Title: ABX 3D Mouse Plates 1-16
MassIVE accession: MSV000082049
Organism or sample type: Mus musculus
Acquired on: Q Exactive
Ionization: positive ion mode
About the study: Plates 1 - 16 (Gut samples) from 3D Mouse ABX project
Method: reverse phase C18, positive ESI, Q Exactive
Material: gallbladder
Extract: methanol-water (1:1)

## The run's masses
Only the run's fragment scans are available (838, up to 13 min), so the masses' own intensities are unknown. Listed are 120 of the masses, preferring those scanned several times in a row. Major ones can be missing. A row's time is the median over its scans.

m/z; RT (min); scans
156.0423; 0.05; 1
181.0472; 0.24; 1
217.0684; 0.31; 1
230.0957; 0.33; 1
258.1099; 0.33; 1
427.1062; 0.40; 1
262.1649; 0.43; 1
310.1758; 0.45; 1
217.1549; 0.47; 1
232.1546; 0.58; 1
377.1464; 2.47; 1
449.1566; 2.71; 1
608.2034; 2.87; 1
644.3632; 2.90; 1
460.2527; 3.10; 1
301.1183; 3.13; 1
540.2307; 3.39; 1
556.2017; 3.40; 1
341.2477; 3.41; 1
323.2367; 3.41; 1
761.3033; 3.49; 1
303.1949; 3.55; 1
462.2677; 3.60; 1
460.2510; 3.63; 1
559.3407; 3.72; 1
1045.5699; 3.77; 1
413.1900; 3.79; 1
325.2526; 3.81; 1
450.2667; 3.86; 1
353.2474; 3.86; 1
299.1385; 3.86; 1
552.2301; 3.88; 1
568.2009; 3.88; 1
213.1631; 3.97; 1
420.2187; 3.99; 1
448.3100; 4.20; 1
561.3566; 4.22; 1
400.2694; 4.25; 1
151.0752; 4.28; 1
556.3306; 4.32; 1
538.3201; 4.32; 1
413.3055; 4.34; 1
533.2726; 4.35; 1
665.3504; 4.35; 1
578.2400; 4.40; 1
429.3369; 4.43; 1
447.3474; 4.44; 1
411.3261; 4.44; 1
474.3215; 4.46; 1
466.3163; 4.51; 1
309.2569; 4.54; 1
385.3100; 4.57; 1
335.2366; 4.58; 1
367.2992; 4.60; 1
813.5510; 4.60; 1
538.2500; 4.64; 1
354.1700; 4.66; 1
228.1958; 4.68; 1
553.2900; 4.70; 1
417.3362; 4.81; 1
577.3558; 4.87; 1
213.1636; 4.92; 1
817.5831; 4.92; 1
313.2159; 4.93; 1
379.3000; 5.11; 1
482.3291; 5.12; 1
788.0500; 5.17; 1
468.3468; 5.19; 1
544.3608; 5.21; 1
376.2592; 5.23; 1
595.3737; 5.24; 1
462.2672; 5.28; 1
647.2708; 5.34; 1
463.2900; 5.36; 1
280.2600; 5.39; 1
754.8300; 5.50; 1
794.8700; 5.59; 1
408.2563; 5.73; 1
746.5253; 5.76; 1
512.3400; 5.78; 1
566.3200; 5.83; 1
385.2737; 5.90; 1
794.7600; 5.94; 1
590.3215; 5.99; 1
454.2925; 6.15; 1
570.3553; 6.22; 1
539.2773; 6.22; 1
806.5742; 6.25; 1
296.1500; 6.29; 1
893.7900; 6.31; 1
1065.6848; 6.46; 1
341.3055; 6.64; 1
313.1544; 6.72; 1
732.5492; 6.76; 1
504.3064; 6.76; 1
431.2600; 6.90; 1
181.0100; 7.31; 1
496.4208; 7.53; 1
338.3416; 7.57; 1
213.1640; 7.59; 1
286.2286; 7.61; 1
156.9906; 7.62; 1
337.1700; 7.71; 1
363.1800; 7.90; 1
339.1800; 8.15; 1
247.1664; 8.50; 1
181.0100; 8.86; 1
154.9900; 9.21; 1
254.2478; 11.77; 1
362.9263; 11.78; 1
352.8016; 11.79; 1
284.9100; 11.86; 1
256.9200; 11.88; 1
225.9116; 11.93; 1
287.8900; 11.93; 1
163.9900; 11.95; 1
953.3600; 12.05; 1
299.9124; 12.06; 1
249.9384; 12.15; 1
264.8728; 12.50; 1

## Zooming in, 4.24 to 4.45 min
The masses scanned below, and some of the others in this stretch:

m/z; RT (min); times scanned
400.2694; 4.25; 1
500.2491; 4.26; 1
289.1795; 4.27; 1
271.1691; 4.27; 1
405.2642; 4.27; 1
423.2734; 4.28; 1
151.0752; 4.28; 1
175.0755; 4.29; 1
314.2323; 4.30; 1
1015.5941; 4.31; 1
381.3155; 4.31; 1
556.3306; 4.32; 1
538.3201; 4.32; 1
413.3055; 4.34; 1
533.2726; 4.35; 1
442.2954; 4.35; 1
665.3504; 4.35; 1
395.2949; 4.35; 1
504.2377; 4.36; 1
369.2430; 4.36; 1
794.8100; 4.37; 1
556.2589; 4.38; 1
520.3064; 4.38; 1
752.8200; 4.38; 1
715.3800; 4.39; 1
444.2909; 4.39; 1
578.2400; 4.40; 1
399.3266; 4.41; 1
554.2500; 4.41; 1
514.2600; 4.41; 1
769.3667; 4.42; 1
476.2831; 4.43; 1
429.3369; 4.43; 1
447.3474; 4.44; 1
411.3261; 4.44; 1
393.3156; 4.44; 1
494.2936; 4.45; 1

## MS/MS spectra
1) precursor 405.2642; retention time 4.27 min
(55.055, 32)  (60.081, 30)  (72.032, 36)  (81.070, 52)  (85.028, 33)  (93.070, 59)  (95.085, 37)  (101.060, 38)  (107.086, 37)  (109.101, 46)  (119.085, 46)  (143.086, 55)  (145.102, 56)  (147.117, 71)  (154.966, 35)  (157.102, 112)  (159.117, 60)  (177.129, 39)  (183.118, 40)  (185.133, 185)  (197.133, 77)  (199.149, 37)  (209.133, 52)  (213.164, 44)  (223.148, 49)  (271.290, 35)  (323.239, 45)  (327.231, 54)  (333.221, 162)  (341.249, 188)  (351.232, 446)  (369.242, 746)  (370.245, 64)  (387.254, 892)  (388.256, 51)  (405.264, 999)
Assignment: Ion formula C24H37O5+; adduct and structure open. Confidence 1.00. Class: Steroids and steroid derivatives.
Fragment ions:
- 81.070 C6H9+
- 93.070 C7H9+
- 95.085 C7H11+
- 101.060 C5H9O2+
- 107.086 C8H11+
- 109.101 C8H13+
- 119.085 C9H11+
- 143.086 C11H11+
- 145.102 C11H13+
- 147.117 C11H15+
- 157.102 C12H13+
- 159.117 C12H15+
- 185.133 C14H17+
- 197.133 C15H17+
- 199.149 C15H19+
- 209.133 C16H17+
- 213.164 C16H21+
- 327.231 C22H31O2+ (C2H6O3 lost)
- 333.221 C24H29O+
- 341.249 C23H33O2+ (CH2O2 + H2O lost)
- 351.232 C24H31O2+ (3 H2O lost)
- 369.242 C24H33O3+ (2 H2O lost)
- 387.254 C24H35O4+ (H2O lost)
- 405.264 C24H37O5+ (precursor)

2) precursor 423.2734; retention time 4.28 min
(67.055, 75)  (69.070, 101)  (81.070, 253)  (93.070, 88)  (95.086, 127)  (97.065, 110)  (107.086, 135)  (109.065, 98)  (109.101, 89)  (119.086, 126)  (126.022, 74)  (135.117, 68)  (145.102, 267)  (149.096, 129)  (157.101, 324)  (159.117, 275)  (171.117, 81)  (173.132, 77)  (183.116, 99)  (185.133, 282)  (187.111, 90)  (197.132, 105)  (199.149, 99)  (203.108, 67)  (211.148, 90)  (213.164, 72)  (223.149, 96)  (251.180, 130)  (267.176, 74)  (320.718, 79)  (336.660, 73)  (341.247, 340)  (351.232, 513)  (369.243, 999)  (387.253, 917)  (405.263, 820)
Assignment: C24H39O6+; most likely C24H38O6 as [M+H]+. No structure assigned. Confidence 0.85. Class: Steroids and steroid derivatives.
Fragment ions:
- 67.055 C5H7+
- 69.070 C5H9+
- 81.070 C6H9+
- 93.070 C7H9+
- 95.086 C7H11+
- 97.065 C6H9O+
- 107.086 C8H11+
- 109.065 C7H9O+
- 109.101 C8H13+
- 119.086 C9H11+
- 135.117 C10H15+
- 145.102 C11H13+
- 149.096 C10H13O+
- 157.101 C12H13+
- 159.117 C12H15+
- 171.117 C13H15+
- 173.132 C13H17+
- 185.133 C14H17+
- 197.132 C15H17+
- 199.149 C15H19+
- 211.148 C16H19+
- 213.164 C16H21+
- 223.149 C17H19+
- 341.247 C23H33O2+
- 351.232 C24H31O2+
- 369.243 C24H33O3+ (3 H2O lost)
- 387.253 C24H35O4+ (2 H2O lost)
- 405.263 C24H37O5+ (H2O lost)
Possible structures for C24H38O6 [M+H]+ (probability):
- CC(CCC(=O)O)C1CCC2C3C(O)CC4CC(O)CCC4(C)C3C(=O)C(O)C12C, p=16%
- CC(CCC(=O)O)C1CCC2C3C(=O)C(O)C4CC(O)CCC4(C)C3CC(O)C12C, p=13%
- none of these, p=71%

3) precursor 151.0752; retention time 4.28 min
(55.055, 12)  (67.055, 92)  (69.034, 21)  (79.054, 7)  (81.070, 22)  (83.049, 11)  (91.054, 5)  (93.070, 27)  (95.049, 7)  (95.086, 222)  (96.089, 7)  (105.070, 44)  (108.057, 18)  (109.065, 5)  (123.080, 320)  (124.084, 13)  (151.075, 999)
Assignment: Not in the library, but it fragments like 4-Methylcatechol (Cc1ccc(O)c(O)c1) offset by +26.0157 = +C2H2. 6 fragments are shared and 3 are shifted. That gives C9H10O2 ([M+H]+). Suggests C2H2 more (two carbons and a double bond). Treat the relationship as a lead only.
Fragment ions:
- 55.055 C4H7+ (C5H4O2 lost)
- 67.055 C5H7+ (C4H4O2 lost)
- 69.034 C4H5O+ (C5H6O lost)
- 79.054 C6H7+ (C3H4O2 lost)
- 81.070 C6H9+ (C3H2O2 lost)
- 83.049 C5H7O+ (C4H4O lost)
- 93.070 C7H9+ (C2H2O2 lost)
- 95.049 C6H7O+ (C3H4O lost)
- 95.086 C7H11+ (C2O2 lost)
- 105.070 C8H9+ (CH2O2 lost)
- 109.065 C7H9O+ (C2H2O lost)
- 123.080 C8H11O+ (CO lost)
- 151.075 C9H11O2+ (precursor)

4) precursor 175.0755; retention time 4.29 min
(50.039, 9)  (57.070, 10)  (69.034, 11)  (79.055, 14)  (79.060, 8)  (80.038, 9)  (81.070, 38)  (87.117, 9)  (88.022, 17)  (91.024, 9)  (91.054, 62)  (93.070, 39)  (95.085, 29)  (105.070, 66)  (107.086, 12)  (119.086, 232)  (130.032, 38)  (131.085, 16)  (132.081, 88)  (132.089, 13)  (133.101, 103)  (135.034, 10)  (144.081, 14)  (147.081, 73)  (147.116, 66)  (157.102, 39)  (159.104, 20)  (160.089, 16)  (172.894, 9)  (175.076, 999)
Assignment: Ion formula C11H11O2+; adduct and structure open. Confidence 1.00.
Fragment ions:
- 69.034 C4H5O+
- 79.055 C6H7+ (C5H4O2 lost)
- 91.054 C7H7+ (C4H4O2 lost)
- 93.070 C7H9+ (C4H2O2 lost)
- 105.070 C8H9+ (C3H2O2 lost)
- 119.086 C9H11+ (C2O2 lost)
- 131.085 C10H11+ (CO2 lost)
- 147.081 C10H11O+ (CO lost)
- 175.076 C11H11O2+ (precursor)

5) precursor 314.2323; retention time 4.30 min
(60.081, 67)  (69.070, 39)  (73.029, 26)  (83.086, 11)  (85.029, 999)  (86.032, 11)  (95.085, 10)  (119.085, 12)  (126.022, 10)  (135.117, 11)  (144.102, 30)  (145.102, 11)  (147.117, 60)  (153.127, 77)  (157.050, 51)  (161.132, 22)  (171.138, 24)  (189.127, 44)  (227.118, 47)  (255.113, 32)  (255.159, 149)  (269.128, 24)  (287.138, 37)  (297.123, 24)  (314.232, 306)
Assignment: Fragments are those of a acylcarnitine. Mass fits CAR 10:1, C17H31NO4, as [M+H]+.
Fragment ions:
- 60.081 C3H10N+
- 85.029 C4H5O2+
- 147.117 C11H15+
- 153.127 C10H17O+
- 157.050 C7H9O4+
- 255.159 C14H23O4+ (C3H9N lost)
- 314.232 C17H32NO4+ (precursor)

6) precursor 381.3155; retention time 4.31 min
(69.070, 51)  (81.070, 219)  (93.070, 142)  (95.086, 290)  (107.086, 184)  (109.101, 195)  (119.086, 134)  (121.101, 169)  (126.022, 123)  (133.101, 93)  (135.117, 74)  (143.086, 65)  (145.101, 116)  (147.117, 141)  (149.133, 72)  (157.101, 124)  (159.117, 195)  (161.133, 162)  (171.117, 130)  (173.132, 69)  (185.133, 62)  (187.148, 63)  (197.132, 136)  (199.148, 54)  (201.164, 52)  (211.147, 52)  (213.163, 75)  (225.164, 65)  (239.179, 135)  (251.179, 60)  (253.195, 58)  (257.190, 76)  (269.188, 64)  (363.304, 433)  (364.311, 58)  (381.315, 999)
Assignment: Ion formula C27H41O+; adduct and structure open. Confidence 1.00.
Fragment ions:
- 69.070 C5H9+
- 81.070 C6H9+
- 93.070 C7H9+
- 95.086 C7H11+
- 107.086 C8H11+
- 109.101 C8H13+
- 119.086 C9H11+
- 121.101 C9H13+
- 133.101 C10H13+
- 135.117 C10H15+
- 143.086 C11H11+
- 145.101 C11H13+
- 147.117 C11H15+
- 149.133 C11H17+
- 157.101 C12H13+
- 159.117 C12H15+
- 161.133 C12H17+
- 171.117 C13H15+
- 173.132 C13H17+
- 185.133 C14H17+
- 187.148 C14H19+
- 197.132 C15H17+
- 199.148 C15H19+
- 201.164 C15H21+
- 211.147 C16H19+
- 213.163 C16H21+
- 225.164 C17H21+
- 239.179 C18H23+
- 251.179 C19H23+
- 253.195 C19H25+
- 257.190 C18H25O+
- 363.304 C27H39+ (H2O lost)
- 381.315 C27H41O+ (precursor)

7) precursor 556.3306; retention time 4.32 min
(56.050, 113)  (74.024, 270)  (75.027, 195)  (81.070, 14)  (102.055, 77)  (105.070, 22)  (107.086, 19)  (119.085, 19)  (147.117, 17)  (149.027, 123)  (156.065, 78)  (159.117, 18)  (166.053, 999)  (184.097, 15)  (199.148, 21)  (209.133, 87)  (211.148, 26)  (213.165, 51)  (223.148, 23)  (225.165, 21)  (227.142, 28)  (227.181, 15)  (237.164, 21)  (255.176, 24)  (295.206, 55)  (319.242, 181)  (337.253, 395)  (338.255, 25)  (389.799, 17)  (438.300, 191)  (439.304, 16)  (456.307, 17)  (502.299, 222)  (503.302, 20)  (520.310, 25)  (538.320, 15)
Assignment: C29H50NO7S+; most likely C29H49NO7S as [M+H]+. No structure assigned. Confidence 0.99. Class: Steroids and steroid derivatives.
Fragment ions:
- 56.050 C3H6N+
- 74.024 C2H4NO2+
- 75.027 C3H7S+
- 102.055 C4H8NO2+
- 149.027 C5H9O3S+
- 156.065 C7H10NO3+
- 166.053 C5H12NO3S+
- 209.133 C16H17+
- 295.206 C21H27O+
- 438.300 C28H40NO3+
- 502.299 C29H44NO4S+ (3 H2O lost)
Possible structures for C29H49NO7S [M+H]+ (probability):
- CC(CCC(=O)NC(CCS(C)=O)C(=O)O)C1CCC2C3C(O)CC4CC(O)CCC4(C)C3CC(O)C12C (in silico), p=17%
- CC(CCC(=O)NC(CCS(C)=O)C(=O)O)C1CCC2C3C(O)C(O)C4CC(O)CCC4(C)C3CCC12C (in silico), p=4%
- none of these, p=79%

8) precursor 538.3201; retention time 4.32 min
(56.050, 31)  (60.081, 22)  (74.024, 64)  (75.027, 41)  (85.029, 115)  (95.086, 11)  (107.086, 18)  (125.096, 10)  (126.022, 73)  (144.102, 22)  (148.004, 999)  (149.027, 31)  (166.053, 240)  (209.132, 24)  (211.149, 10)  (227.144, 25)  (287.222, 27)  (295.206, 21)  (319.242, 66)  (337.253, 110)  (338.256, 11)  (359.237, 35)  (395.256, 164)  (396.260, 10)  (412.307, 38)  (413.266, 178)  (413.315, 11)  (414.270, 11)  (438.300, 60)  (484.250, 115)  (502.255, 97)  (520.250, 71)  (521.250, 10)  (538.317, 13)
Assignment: Ion formula C29H48NO6S+; adduct and structure open. Another ion of the same compound would help confirm this. Confidence 0.96.
Fragment ions:
- 74.024 C2H4NO2+
- 75.027 C3H7S+
- 85.029 C4H5O2+
- 126.022 C2H8NO3S+
- 166.053 C5H12NO3S+
- 337.253 C24H33O+
- 438.300 C28H40NO3+
- 538.317 C29H48NO6S+ (precursor)

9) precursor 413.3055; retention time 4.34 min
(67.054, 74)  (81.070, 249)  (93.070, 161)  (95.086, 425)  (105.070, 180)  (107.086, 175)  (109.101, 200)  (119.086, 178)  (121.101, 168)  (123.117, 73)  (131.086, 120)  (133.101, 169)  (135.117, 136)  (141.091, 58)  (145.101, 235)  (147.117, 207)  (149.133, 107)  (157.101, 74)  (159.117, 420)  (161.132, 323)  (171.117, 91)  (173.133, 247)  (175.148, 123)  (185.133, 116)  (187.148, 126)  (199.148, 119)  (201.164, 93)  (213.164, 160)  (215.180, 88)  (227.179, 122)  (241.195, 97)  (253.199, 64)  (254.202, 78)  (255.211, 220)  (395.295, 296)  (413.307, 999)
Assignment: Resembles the [M+H-H2O]+ spectrum of 9-acetyl-17-hydroxy-10,14-dimethyl-20-oxahexacyclo[11.9.0.0<2,10>.0<4,9>.0<14, 19>.0<19,21>]docosane (CC(=O)C12CCCCC1CC1C3CC4OC45CC(O)CCC5(C)C3CCC12C, m/z 369.2788); the precursor differs by +C2H4O. (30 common, 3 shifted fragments) That gives C27H41O3+. The formula is firmer than the structure.
Fragment ions:
- 67.054 C5H7+
- 81.070 C6H9+
- 93.070 C7H9+
- 95.086 C7H11+
- 105.070 C8H9+
- 107.086 C8H11+
- 109.101 C8H13+
- 119.086 C9H11+
- 121.101 C9H13+
- 131.086 C10H11+
- 133.101 C10H13+
- 135.117 C10H15+
- 145.101 C11H13+
- 147.117 C11H15+
- 149.133 C11H17+
- 157.101 C12H13+
- 159.117 C12H15+
- 161.132 C12H17+
- 171.117 C13H15+
- 173.133 C13H17+
- 175.148 C13H19+
- 185.133 C14H17+
- 187.148 C14H19+
- 199.148 C15H19+
- 201.164 C15H21+
- 213.164 C16H21+
- 227.179 C17H23+
- 395.295 C27H39O2+ (H2O lost)
- 413.307 C27H41O3+ (precursor)

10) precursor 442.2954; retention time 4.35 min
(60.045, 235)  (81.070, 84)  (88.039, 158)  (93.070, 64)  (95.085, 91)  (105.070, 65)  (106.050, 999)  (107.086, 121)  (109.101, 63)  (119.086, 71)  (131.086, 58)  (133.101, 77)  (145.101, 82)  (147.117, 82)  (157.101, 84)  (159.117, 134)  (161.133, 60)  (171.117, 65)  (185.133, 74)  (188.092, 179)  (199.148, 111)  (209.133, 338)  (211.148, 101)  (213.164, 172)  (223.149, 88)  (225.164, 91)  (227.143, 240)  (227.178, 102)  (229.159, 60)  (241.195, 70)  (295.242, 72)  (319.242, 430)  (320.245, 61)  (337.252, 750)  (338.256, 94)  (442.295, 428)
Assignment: C27H40NO4+; most likely C27H43NO6 as [M+H-2H2O]+. No structure assigned. Confidence 0.87. Class: Steroids and steroid derivatives.
Fragment ions:
- 60.045 C2H6NO+
- 81.070 C6H9+
- 88.039 C3H6NO2+
- 93.070 C7H9+
- 95.085 C7H11+
- 105.070 C8H9+
- 106.050 C3H8NO3+
- 107.086 C8H11+
- 109.101 C8H13+
- 119.086 C9H11+
- 131.086 C10H11+
- 133.101 C10H13+
- 145.101 C11H13+
- 147.117 C11H15+
- 157.101 C12H13+
- 159.117 C12H15+
- 161.133 C12H17+
- 171.117 C13H15+
- 185.133 C14H17+
- 188.092 C8H14NO4+
- 199.148 C15H19+
- 209.133 C16H17+
- 211.148 C16H19+
- 213.164 C16H21+
- 223.149 C17H19+
- 225.164 C17H21+
- 227.143 C16H19O+
- 229.159 C16H21O+
- 241.195 C18H25+
- 295.242 C22H31+
- 319.242 C24H31+
- 337.252 C24H33O+
- 442.295 C27H40NO4+ (precursor)
Possible structures for C27H43NO6 [M+H-2H2O]+ (probability):
- CC(CCC(=O)NC(CO)C(=O)O)C1CCC2=C3CCC4CC(O)CCC4(C)C3CC(O)C21C (in silico), p=15%
- none of these, p=85%

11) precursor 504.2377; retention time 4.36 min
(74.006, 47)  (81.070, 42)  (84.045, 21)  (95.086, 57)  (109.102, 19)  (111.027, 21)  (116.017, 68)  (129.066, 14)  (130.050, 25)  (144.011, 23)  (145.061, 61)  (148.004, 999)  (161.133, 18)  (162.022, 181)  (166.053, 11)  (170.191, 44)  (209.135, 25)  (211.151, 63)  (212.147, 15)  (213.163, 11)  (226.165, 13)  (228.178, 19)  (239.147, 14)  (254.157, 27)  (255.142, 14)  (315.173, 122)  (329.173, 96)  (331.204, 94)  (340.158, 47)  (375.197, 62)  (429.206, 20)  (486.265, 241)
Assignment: Small ions: 145.061 C5H9N2O3+, 95.086 C7H11+.

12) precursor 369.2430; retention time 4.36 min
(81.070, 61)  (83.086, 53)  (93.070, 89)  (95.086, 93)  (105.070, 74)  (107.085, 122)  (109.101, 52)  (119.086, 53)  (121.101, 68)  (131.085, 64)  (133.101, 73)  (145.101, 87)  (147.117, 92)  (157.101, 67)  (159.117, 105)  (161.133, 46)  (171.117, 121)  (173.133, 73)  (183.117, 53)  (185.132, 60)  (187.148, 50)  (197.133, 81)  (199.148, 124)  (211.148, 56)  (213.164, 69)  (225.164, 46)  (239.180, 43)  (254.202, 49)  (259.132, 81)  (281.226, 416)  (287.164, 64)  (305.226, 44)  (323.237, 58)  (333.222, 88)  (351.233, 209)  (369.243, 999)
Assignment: C24H33O3+; most likely C24H36O5 as [M+H-2H2O]+. No structure assigned. Confidence 0.83. Class: Steroids and steroid derivatives.
Fragment ions:
- 81.070 C6H9+
- 83.086 C6H11+
- 93.070 C7H9+
- 95.086 C7H11+
- 105.070 C8H9+
- 107.085 C8H11+
- 109.101 C8H13+
- 119.086 C9H11+
- 121.101 C9H13+
- 131.085 C10H11+
- 133.101 C10H13+
- 145.101 C11H13+
- 147.117 C11H15+
- 157.101 C12H13+
- 159.117 C12H15+
- 161.133 C12H17+
- 171.117 C13H15+
- 173.133 C13H17+
- 183.117 C14H15+
- 185.132 C14H17+
- 187.148 C14H19+
- 197.133 C15H17+
- 199.148 C15H19+
- 211.148 C16H19+
- 213.164 C16H21+
- 225.164 C17H21+
- 239.180 C18H23+
- 254.202 C19H26+•
- 281.226 C21H29+ (C3H4O3 lost)
- 287.164 C18H23O3+ (C6H10 lost)
- 305.226 C23H29+ (CH2O2 + H2O lost)
- 323.237 C23H31O+ (CH2O2 lost)
- 333.222 C24H29O+ (2 H2O lost)
- 351.233 C24H31O2+ (H2O lost)
- 369.243 C24H33O3+ (precursor)

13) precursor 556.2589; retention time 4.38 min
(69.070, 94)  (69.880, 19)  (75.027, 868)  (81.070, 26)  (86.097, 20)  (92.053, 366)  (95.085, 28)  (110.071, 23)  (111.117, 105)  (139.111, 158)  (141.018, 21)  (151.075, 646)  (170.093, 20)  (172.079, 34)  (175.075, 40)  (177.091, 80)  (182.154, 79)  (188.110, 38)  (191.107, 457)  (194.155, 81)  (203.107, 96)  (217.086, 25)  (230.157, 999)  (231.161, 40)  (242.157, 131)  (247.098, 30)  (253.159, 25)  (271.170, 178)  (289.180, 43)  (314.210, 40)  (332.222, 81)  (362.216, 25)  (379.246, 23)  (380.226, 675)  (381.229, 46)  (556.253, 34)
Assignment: C27H42NO9S+; most likely C27H41NO9S as [M+H]+. No structure assigned. Confidence 0.82.
Fragment ions:
- 69.070 C5H9+
- 75.027 C3H7S+
- 92.053 C3H10NS+
- 111.117 C8H15+
- 139.111 C9H15O+
- 151.075 C9H11O2+
- 175.075 C11H11O2+
- 177.091 C11H13O2+
- 182.154 C11H20NO+
- 191.107 C12H15O2+
- 194.155 C12H20NO+
- 203.107 C13H15O2+
- 230.157 C12H24NOS+
- 242.157 C13H24NOS+
- 271.170 C18H23O2+
- 289.180 C18H25O3+
- 332.222 C20H30NO3+
- 380.226 C21H34NO3S+
- 556.253 C27H42NO9S+ (precursor)
Possible structures for C27H41NO9S [M+H]+ (probability):
- CSCCNC(=O)C(C)CCCC1(C)CCc2cc(OC3OC(C(=O)O)C(O)C(O)C3O)c(C)c(C)c2O1 (in silico), p=16%
- none of these, p=84%

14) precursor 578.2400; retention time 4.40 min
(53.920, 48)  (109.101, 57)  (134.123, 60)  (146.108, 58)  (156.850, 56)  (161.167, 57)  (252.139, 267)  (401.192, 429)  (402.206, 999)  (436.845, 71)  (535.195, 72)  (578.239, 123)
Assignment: Comes out with scan 13, and the two masses fit one molecule, C27H41NO9S, as [M+H]+ there and [M+Na]+ here. The ion is then C27H41NNaO9S+.
Fragment ions:
- 109.101 C8H13+
- 578.239 C27H41NNaO9S+ (precursor)

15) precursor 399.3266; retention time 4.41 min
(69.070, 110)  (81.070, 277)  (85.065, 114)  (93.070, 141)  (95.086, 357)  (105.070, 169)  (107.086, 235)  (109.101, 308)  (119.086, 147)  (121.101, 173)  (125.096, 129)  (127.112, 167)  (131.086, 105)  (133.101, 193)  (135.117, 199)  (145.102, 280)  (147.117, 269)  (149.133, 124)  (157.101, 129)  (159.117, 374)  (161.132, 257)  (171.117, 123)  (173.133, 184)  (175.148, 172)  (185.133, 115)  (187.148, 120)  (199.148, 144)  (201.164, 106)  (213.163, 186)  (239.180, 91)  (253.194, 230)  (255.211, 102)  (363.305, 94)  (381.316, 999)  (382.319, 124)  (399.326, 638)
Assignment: Ion formula C27H43O2+; adduct and structure open. Confidence 1.00.
Fragment ions:
- 69.070 C5H9+
- 81.070 C6H9+
- 85.065 C5H9O+
- 93.070 C7H9+
- 95.086 C7H11+
- 105.070 C8H9+
- 107.086 C8H11+
- 109.101 C8H13+
- 119.086 C9H11+
- 121.101 C9H13+
- 125.096 C8H13O+
- 127.112 C8H15O+
- 131.086 C10H11+
- 133.101 C10H13+
- 135.117 C10H15+
- 145.102 C11H13+
- 147.117 C11H15+
- 149.133 C11H17+
- 157.101 C12H13+
- 159.117 C12H15+
- 161.132 C12H17+
- 171.117 C13H15+
- 173.133 C13H17+
- 175.148 C13H19+
- 185.133 C14H17+
- 187.148 C14H19+
- 199.148 C15H19+
- 201.164 C15H21+
- 213.163 C16H21+
- 239.180 C18H23+
- 253.194 C19H25+
- 255.211 C19H27+
- 363.305 C27H39+ (2 H2O lost)
- 381.316 C27H41O+ (H2O lost)
- 399.326 C27H43O2+ (precursor)

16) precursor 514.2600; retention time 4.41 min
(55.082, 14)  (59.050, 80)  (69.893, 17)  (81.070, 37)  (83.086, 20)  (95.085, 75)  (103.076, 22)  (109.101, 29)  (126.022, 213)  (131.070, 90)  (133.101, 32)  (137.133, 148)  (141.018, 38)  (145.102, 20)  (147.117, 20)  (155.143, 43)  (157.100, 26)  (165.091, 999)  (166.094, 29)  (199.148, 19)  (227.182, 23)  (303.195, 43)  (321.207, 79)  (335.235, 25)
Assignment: Small ions: 137.133 C10H17+, 131.070 C6H11O3+, 95.085 C7H11+, 59.050 C3H7O+.

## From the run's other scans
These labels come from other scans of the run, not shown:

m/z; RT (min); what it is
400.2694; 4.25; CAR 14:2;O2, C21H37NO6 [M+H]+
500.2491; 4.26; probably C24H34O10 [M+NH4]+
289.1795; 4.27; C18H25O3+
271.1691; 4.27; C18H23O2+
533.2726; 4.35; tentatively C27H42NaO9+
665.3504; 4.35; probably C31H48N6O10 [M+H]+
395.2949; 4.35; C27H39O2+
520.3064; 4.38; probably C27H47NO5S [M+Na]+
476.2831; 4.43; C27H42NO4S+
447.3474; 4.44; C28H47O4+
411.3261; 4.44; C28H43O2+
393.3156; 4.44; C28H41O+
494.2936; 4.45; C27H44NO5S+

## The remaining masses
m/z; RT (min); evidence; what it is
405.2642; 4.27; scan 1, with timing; probably [M+H-H2O]+ of the molecule that gives 423.2734 (C24H38O6)
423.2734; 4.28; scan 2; probably C24H38O6 [M+H]+
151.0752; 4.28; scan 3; probably C9H10O2 [M+H]+
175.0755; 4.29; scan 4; C11H11O2+
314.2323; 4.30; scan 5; CAR 10:1, C17H31NO4 [M+H]+
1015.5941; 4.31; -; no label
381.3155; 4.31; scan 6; C27H41O+
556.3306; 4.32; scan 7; probably C29H49NO7S [M+H]+
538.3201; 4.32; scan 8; probably C29H48NO6S+
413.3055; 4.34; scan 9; C27H41O3+
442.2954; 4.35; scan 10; probably C27H43NO6 [M+H-2H2O]+
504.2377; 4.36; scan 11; no label
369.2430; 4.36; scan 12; probably C24H36O5 [M+H-2H2O]+
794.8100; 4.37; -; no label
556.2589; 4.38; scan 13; probably C27H41NO9S [M+H]+
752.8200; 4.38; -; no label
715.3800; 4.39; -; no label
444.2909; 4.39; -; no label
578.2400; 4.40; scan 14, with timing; probably [M+Na]+ of the molecule that gives 556.2589 (C27H41NO9S)
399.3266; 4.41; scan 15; C27H43O2+
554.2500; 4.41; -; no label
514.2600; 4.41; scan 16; no label
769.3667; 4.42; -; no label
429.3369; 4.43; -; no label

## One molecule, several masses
- At 4.28 min, 2 masses probably come from one molecule, C24H38O6: 423.2734 [M+H]+ and 405.2642 [M+H-H2O]+.
- At 4.38 min, 2 masses probably come from one molecule, C27H41NO9S: 556.2589 [M+H]+ and 578.2400 [M+Na]+.